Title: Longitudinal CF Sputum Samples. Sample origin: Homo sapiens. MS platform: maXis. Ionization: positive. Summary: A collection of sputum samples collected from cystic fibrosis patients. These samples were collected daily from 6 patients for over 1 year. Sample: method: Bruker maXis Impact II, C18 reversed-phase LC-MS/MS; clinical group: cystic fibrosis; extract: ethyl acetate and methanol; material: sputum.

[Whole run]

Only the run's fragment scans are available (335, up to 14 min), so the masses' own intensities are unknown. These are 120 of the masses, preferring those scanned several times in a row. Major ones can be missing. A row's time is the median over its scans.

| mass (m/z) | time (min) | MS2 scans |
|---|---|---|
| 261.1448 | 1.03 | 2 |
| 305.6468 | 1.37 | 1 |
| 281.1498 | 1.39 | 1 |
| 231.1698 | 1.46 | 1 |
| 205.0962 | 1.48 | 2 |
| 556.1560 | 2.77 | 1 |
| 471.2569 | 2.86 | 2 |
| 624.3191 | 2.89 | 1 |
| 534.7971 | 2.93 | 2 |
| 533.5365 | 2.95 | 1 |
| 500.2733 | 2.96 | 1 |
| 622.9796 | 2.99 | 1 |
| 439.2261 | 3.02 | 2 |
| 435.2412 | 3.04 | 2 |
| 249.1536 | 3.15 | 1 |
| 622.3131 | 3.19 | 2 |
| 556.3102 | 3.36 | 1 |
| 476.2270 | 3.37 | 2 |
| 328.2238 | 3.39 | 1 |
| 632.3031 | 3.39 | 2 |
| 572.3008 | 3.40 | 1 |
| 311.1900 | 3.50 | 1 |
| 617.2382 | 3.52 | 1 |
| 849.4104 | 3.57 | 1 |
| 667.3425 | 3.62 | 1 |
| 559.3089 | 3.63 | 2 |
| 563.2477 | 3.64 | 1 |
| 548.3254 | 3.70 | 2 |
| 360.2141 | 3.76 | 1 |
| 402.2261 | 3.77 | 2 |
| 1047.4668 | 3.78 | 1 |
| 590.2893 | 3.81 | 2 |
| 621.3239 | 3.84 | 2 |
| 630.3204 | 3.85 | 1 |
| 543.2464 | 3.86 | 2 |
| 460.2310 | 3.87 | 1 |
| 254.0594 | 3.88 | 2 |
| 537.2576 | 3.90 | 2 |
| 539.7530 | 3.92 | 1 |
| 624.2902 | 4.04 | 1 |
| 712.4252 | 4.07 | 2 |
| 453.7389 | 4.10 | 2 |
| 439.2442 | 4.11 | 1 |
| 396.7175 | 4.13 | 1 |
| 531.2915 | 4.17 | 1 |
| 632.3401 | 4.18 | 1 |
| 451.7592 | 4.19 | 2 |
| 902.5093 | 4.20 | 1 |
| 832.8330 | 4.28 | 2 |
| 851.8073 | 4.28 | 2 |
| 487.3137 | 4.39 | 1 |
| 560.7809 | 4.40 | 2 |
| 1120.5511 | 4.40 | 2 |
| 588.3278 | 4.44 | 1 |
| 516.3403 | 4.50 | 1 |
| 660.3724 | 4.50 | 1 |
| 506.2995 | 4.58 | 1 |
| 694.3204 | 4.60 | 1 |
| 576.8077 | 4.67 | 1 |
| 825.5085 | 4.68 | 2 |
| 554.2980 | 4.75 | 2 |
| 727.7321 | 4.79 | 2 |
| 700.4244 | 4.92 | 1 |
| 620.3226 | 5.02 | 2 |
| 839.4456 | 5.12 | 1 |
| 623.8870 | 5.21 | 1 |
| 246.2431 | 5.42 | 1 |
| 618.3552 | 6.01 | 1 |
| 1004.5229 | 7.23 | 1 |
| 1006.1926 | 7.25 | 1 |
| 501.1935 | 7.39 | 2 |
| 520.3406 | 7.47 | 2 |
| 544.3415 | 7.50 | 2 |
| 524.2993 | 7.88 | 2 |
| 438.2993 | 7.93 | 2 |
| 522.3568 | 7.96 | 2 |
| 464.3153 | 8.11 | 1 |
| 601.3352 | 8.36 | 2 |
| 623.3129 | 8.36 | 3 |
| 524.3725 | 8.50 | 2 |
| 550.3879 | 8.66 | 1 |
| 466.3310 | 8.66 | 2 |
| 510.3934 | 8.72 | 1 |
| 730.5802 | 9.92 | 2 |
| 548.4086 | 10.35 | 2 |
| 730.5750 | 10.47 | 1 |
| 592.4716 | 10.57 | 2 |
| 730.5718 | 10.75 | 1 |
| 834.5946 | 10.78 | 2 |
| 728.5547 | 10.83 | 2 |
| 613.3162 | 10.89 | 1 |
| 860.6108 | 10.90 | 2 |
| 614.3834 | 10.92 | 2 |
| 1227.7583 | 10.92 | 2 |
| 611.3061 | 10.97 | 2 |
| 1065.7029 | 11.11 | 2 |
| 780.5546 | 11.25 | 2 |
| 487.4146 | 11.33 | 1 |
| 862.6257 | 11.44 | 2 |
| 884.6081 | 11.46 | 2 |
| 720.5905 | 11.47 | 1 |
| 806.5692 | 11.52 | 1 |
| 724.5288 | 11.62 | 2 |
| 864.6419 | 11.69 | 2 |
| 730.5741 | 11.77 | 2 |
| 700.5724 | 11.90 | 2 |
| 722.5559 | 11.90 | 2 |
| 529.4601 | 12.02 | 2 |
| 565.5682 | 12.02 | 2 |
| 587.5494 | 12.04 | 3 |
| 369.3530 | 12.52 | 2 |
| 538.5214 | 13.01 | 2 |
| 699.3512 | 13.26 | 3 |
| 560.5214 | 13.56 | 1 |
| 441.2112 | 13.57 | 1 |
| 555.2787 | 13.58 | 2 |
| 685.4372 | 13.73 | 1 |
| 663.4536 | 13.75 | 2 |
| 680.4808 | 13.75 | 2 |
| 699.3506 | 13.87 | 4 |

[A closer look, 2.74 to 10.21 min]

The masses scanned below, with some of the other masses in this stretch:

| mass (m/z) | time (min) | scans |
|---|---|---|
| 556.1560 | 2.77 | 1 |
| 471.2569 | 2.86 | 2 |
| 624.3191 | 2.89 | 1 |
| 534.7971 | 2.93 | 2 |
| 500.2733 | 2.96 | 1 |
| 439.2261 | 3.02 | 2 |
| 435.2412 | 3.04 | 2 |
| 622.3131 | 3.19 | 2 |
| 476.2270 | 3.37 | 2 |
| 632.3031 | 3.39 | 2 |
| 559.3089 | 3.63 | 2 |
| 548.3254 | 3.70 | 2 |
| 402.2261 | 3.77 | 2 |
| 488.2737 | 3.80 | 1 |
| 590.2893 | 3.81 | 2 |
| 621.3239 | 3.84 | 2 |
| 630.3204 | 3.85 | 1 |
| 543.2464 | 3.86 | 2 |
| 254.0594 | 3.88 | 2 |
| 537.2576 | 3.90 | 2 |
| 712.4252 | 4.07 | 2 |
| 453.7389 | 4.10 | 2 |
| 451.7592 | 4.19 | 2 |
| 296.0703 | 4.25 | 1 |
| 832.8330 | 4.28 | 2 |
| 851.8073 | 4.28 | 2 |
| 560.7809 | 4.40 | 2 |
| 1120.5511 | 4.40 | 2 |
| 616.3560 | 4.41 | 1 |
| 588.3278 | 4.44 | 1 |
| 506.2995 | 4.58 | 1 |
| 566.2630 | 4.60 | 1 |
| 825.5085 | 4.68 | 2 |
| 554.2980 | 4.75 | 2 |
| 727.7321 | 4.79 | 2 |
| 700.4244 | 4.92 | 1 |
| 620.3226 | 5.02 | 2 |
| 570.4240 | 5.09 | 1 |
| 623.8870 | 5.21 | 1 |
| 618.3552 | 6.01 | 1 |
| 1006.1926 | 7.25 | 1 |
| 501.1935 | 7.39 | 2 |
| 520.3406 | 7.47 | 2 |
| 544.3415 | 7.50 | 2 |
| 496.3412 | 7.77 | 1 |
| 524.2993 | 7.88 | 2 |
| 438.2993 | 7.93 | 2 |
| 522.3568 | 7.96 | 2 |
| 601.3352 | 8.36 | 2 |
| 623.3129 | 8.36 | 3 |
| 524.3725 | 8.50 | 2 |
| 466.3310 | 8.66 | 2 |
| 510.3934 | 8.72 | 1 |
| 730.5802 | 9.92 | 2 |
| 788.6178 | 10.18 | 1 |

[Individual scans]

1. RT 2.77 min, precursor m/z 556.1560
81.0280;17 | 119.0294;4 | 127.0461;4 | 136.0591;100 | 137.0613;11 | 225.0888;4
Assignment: Composition C20H27N7O10P+; not identified further.

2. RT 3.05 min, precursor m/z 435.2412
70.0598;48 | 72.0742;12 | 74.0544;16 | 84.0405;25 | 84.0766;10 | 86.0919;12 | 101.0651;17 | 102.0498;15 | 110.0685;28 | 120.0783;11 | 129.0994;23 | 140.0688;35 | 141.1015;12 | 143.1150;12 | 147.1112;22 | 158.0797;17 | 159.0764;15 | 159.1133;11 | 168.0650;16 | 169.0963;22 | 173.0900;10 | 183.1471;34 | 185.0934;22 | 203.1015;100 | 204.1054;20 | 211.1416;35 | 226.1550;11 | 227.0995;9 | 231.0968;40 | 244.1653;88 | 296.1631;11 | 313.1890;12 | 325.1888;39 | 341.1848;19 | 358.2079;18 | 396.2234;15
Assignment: Probably not a sample metabolite as such: magnesium adduct ion, MgC15H38N3O8Na+.

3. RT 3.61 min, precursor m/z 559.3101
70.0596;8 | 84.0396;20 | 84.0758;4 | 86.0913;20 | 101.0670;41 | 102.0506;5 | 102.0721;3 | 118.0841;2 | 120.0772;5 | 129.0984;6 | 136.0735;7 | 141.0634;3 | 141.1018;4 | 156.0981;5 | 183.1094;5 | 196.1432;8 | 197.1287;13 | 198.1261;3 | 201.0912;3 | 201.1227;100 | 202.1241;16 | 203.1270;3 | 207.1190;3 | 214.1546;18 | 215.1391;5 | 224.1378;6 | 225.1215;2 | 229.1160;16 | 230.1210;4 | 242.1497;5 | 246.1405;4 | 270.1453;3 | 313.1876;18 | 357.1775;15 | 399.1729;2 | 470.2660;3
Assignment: C24H43N6O9+; most likely C24H42N6O9 as [M+H]+. No structure assigned.

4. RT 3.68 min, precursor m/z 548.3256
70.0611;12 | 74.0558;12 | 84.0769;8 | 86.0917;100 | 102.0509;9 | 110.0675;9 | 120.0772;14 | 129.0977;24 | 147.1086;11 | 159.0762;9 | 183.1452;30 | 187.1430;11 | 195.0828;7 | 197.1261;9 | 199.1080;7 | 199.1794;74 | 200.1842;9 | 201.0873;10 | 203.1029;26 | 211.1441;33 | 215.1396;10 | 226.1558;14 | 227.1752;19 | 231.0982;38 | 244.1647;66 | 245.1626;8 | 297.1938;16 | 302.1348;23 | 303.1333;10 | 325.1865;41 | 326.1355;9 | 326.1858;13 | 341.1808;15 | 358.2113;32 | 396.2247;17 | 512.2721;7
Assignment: Best ion formula, uncertain: C27H50NO8S+. This spectrum alone may not be enough to confirm it. Much of the strong signal is not assigned to this ion.

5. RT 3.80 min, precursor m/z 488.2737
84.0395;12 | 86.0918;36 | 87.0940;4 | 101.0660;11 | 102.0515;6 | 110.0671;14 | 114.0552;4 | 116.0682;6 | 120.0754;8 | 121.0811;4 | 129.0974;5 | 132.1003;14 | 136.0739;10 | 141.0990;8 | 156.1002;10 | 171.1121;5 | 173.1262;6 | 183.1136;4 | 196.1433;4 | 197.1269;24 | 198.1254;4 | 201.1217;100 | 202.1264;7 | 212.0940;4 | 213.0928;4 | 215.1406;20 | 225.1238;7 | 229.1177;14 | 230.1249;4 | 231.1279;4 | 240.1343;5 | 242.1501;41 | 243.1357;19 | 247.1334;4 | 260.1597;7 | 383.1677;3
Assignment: C21H38N5O8+; most likely C21H37N5O8 as [M+H]+. No structure assigned.

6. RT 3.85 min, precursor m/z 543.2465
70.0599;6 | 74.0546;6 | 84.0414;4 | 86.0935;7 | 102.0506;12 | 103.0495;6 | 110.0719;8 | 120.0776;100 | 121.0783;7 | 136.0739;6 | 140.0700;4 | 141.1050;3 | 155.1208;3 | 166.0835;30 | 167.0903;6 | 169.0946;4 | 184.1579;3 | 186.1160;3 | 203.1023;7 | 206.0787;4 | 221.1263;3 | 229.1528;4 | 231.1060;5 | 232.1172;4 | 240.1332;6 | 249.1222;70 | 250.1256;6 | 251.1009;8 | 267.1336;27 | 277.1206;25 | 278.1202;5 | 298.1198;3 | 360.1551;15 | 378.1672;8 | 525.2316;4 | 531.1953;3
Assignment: C27H35N4O8+; most likely C27H34N4O8 as [M+H]+. No structure assigned.
Chance of each structure for C27H34N4O8 [M+H]+: CC(O)C(NC(=O)C(CCC(=O)O)NC(=O)C(N)Cc1ccccc1)C(=O)NC(Cc1ccccc1)C(=O)O (in silico): 0.16 | none of these: 0.84

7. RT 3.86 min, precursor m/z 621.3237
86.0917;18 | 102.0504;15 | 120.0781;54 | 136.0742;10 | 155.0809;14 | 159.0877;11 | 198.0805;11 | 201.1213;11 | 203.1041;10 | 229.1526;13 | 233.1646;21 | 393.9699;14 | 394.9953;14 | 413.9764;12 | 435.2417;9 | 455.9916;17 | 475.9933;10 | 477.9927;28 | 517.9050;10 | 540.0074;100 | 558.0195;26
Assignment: Best ion formula, uncertain: C29H45N6O9+. A better scan would help confirm this. Much of the strong signal is not assigned to this ion.

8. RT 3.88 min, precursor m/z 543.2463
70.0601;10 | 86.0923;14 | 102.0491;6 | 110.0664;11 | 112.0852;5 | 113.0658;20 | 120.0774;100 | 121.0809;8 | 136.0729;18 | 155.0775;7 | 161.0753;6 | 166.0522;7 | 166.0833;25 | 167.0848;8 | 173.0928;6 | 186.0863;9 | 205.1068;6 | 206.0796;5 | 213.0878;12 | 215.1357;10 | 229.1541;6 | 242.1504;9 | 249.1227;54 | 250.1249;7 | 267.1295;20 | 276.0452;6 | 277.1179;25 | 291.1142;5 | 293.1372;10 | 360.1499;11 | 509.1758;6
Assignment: C27H35N4O8+; most likely C27H34N4O8 as [M+H]+. No structure assigned. A better scan would help confirm this.

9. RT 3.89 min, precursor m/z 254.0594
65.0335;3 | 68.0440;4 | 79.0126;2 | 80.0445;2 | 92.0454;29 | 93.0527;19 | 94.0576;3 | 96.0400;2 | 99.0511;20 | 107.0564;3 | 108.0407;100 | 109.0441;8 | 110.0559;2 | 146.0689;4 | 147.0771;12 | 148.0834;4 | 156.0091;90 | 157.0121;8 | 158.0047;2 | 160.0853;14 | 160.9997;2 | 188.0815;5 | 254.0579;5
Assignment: C10H12N3O3S+; most likely C10H11N3O3S as [M+H]+. No structure assigned. Class: Benzene and substituted derivatives.

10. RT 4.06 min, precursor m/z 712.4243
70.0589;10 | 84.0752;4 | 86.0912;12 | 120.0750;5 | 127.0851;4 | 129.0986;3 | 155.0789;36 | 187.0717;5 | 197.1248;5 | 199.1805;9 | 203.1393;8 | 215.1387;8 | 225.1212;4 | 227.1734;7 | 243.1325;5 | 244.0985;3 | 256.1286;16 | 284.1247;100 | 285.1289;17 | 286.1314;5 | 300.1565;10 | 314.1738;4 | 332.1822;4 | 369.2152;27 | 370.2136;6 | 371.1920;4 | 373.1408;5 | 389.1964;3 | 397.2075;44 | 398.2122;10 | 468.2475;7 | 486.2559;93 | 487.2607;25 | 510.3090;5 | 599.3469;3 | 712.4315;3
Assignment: C33H58N7O10+; most likely C33H57N7O10 as [M+H]+. No structure assigned. Class: Carboxylic acids and derivatives.

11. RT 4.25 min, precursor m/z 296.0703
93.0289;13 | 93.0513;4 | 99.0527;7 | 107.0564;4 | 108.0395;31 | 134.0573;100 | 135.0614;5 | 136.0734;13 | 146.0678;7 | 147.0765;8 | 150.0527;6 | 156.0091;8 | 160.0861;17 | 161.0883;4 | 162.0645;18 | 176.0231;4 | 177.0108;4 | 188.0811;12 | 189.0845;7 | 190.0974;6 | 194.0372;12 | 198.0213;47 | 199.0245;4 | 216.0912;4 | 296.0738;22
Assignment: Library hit: Acetyl-sulfamethoxazole; C12H13N3O4S; [M+H]+; CC(=O)Nc1ccc(S(=O)(=O)Nc2cc(C)on2)cc1. Class: Benzene and substituted derivatives.

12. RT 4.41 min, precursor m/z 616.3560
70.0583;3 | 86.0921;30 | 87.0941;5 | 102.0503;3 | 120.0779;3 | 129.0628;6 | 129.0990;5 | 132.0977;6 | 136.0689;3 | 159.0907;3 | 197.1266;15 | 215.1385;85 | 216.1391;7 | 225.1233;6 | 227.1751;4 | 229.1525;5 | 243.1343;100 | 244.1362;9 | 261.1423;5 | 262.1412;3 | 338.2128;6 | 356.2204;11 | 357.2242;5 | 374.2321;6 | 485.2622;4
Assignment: C28H50N5O10+; most likely C28H49N5O10 as [M+H]+. No structure assigned.

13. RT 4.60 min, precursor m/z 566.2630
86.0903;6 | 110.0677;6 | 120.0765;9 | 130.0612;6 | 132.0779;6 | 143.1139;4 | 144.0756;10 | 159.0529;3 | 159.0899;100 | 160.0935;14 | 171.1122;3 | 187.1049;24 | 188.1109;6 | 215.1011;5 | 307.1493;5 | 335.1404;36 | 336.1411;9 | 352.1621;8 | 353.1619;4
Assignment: C29H36N5O7+; most likely C29H35N5O7 as [M+H]+. No structure assigned. Class: Polypeptides.
Chance of each structure for C29H35N5O7 [M+H]+: CC(C)C(NC(=O)C(N)CC(=O)O)C(=O)NC(Cc1c[nH]c2ccccc12)C(=O)NC(Cc1ccccc1)C(=O)O (in silico): 0.13 | CC(C)C(N)C(=O)NC(CC(=O)O)C(=O)NC(Cc1c[nH]c2ccccc12)C(=O)NC(Cc1ccccc1)C(=O)O (in silico): 0.05 | none of these: 0.82

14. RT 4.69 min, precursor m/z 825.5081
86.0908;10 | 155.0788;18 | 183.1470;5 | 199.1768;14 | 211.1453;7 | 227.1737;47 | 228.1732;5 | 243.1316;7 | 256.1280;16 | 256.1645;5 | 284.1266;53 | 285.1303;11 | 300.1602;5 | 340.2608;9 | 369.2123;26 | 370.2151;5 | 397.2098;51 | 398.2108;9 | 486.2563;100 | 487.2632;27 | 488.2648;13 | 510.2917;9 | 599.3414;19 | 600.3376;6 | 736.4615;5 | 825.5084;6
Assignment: Best ion formula, uncertain: C39H69N8O11+.

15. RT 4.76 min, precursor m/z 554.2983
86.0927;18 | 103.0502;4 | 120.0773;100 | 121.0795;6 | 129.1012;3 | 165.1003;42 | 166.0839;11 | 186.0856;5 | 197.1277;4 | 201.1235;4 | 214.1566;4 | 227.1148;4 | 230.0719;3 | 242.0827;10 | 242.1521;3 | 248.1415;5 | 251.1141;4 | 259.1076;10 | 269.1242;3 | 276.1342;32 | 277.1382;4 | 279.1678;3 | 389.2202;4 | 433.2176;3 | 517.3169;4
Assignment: C29H40N5O6+; most likely C29H39N5O6 as [M+H]+. No structure assigned. Class: Polypeptides.
Chance of each structure for C29H39N5O6 [M+H]+: CC(C)CC(NC(=O)C(CCC(N)=O)NC(=O)C(N)Cc1ccccc1)C(=O)NC(Cc1ccccc1)C(=O)O (in silico): 0.11 | CCC(C)C(NC(=O)C(CCC(N)=O)NC(=O)C(N)Cc1ccccc1)C(=O)NC(Cc1ccccc1)C(=O)O (in silico): 0.06 | none of these: 0.83

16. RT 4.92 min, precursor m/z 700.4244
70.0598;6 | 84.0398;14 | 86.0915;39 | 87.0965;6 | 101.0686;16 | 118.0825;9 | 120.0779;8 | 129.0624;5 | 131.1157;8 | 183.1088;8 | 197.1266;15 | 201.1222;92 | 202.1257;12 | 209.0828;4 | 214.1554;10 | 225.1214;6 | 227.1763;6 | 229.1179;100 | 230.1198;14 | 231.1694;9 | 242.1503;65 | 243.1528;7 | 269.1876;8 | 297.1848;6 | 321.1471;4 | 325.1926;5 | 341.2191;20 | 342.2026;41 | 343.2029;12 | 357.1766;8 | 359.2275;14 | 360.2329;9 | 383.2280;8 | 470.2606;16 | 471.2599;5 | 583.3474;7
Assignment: C32H58N7O10+; most likely C32H57N7O10 as [M+H]+. No structure assigned. Class: Carboxylic acids and derivatives.

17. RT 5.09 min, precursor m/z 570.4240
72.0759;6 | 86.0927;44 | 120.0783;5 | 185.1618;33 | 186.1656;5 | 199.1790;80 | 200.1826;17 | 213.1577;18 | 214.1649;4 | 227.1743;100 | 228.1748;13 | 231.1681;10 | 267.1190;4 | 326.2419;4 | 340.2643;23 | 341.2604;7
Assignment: C29H56N5O6+; most likely C29H55N5O6 as [M+H]+. No structure assigned.

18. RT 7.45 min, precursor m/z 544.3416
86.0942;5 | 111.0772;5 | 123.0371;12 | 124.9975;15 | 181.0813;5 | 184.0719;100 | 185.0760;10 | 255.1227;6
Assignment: Composition C28H51NO7P+; not identified further. A better scan would help confirm this.

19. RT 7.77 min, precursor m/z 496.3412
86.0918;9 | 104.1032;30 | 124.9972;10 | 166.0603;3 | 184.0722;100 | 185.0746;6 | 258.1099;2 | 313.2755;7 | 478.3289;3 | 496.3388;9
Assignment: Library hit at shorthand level: LPC 16:0 | C24H50NO7P | [M+H]+. (lysophosphatidylcholine)

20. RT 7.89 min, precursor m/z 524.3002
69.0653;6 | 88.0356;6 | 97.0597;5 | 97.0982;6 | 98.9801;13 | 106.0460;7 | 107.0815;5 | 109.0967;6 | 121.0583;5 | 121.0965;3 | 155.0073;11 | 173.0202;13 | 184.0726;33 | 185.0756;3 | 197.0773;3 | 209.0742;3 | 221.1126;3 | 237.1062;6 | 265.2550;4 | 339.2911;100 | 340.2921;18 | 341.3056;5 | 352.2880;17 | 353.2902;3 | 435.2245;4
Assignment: C24H47NO9P+; most likely C24H46NO9P as [M+H]+. No structure assigned. Class: Glycerophospholipids. A better scan would help confirm this.

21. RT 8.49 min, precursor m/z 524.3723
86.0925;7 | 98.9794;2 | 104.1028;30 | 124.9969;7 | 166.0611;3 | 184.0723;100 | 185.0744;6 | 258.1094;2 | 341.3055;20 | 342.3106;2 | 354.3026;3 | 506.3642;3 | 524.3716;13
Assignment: C26H54NO7P, seen as [M+H]+: LPC 18:0. Belongs to lysophosphatidylcholine.

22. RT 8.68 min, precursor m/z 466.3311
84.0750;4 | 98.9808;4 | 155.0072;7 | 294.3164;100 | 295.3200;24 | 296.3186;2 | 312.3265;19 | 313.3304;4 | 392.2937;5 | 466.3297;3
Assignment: C23H49NO6P+; most likely C23H48NO6P as [M+H]+. No structure assigned. Class: Glycerophospholipids.
Chance of each structure for C23H48NO6P [M+H]+: CCCCCCCCC=CCCCCCCCCNCCOP(=O)(O)OCC(O)CO (in silico): 0.09 | none of these: 0.91

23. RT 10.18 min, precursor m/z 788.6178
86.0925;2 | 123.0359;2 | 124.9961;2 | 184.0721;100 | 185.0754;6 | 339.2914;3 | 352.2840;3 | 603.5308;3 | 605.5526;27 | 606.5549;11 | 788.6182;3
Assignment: Level 3: PC 36:1 | C44H86NO8P | [M+H]+.

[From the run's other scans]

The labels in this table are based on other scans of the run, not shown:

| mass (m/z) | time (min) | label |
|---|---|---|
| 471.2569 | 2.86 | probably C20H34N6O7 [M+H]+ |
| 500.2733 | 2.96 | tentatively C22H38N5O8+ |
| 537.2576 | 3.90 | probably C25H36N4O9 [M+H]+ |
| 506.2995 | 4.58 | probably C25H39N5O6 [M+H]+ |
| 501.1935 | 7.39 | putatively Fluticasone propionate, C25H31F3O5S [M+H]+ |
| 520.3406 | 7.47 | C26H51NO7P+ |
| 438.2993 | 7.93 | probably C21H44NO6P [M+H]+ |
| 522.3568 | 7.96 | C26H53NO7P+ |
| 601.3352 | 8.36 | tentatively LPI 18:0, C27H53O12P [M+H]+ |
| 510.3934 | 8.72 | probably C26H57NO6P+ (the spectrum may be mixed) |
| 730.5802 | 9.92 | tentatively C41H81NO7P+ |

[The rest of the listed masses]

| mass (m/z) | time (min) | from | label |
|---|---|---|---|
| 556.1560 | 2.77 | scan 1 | C20H27N7O10P+ |
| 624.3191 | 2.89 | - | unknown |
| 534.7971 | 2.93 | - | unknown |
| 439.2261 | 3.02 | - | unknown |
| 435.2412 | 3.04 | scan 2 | probably a magnesium adduct ion |
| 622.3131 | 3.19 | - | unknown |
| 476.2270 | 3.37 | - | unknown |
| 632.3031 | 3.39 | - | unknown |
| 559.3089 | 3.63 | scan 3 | probably C24H42N6O9 [M+H]+ |
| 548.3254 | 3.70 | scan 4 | tentatively C27H50NO8S+ (the spectrum may be mixed) |
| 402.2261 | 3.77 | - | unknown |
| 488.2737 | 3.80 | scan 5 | probably C21H37N5O8 [M+H]+ |
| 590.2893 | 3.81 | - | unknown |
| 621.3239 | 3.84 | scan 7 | tentatively C29H45N6O9+ (the spectrum may be mixed) |
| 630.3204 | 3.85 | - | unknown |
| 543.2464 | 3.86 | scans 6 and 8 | probably C27H34N4O8 [M+H]+ |
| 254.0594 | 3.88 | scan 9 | probably C10H11N3O3S [M+H]+ |
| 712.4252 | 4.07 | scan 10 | probably C33H57N7O10 [M+H]+ |
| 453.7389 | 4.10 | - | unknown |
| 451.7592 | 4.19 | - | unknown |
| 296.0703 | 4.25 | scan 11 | putatively Acetyl-sulfamethoxazole, C12H13N3O4S [M+H]+ |
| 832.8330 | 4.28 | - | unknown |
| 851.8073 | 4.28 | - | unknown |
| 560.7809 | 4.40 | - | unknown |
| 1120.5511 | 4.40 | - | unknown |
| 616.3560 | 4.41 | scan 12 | probably C28H49N5O10 [M+H]+ |
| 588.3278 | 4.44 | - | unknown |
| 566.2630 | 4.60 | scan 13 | probably C29H35N5O7 [M+H]+ |
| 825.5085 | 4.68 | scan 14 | tentatively C39H69N8O11+ |
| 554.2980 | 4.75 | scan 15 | probably C29H39N5O6 [M+H]+ |
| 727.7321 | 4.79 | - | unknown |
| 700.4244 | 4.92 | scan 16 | probably C32H57N7O10 [M+H]+ |
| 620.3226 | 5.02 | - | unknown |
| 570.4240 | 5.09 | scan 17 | probably C29H55N5O6 [M+H]+ |
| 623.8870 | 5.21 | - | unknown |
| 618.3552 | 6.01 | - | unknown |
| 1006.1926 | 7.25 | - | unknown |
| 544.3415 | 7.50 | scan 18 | probably C28H51NO7P+ |
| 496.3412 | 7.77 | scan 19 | putatively LPC 16:0, C24H50NO7P [M+H]+ |
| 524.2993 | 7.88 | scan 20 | probably C24H46NO9P [M+H]+ |
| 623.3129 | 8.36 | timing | probably [M+Na]+ of the molecule that gives 601.3352 (tentatively LPI 18:0) |
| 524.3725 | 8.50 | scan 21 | putatively LPC 18:0, C26H54NO7P [M+H]+ |
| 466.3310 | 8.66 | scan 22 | probably C23H48NO6P [M+H]+ |
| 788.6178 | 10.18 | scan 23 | PC 36:1, C44H86NO8P [M+H]+ |

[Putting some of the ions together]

- At 8.36 min, 2 masses probably come from one molecule, tentatively LPI 18:0 (C27H53O12P): 601.3352 [M+H]+ and 623.3129 [M+Na]+.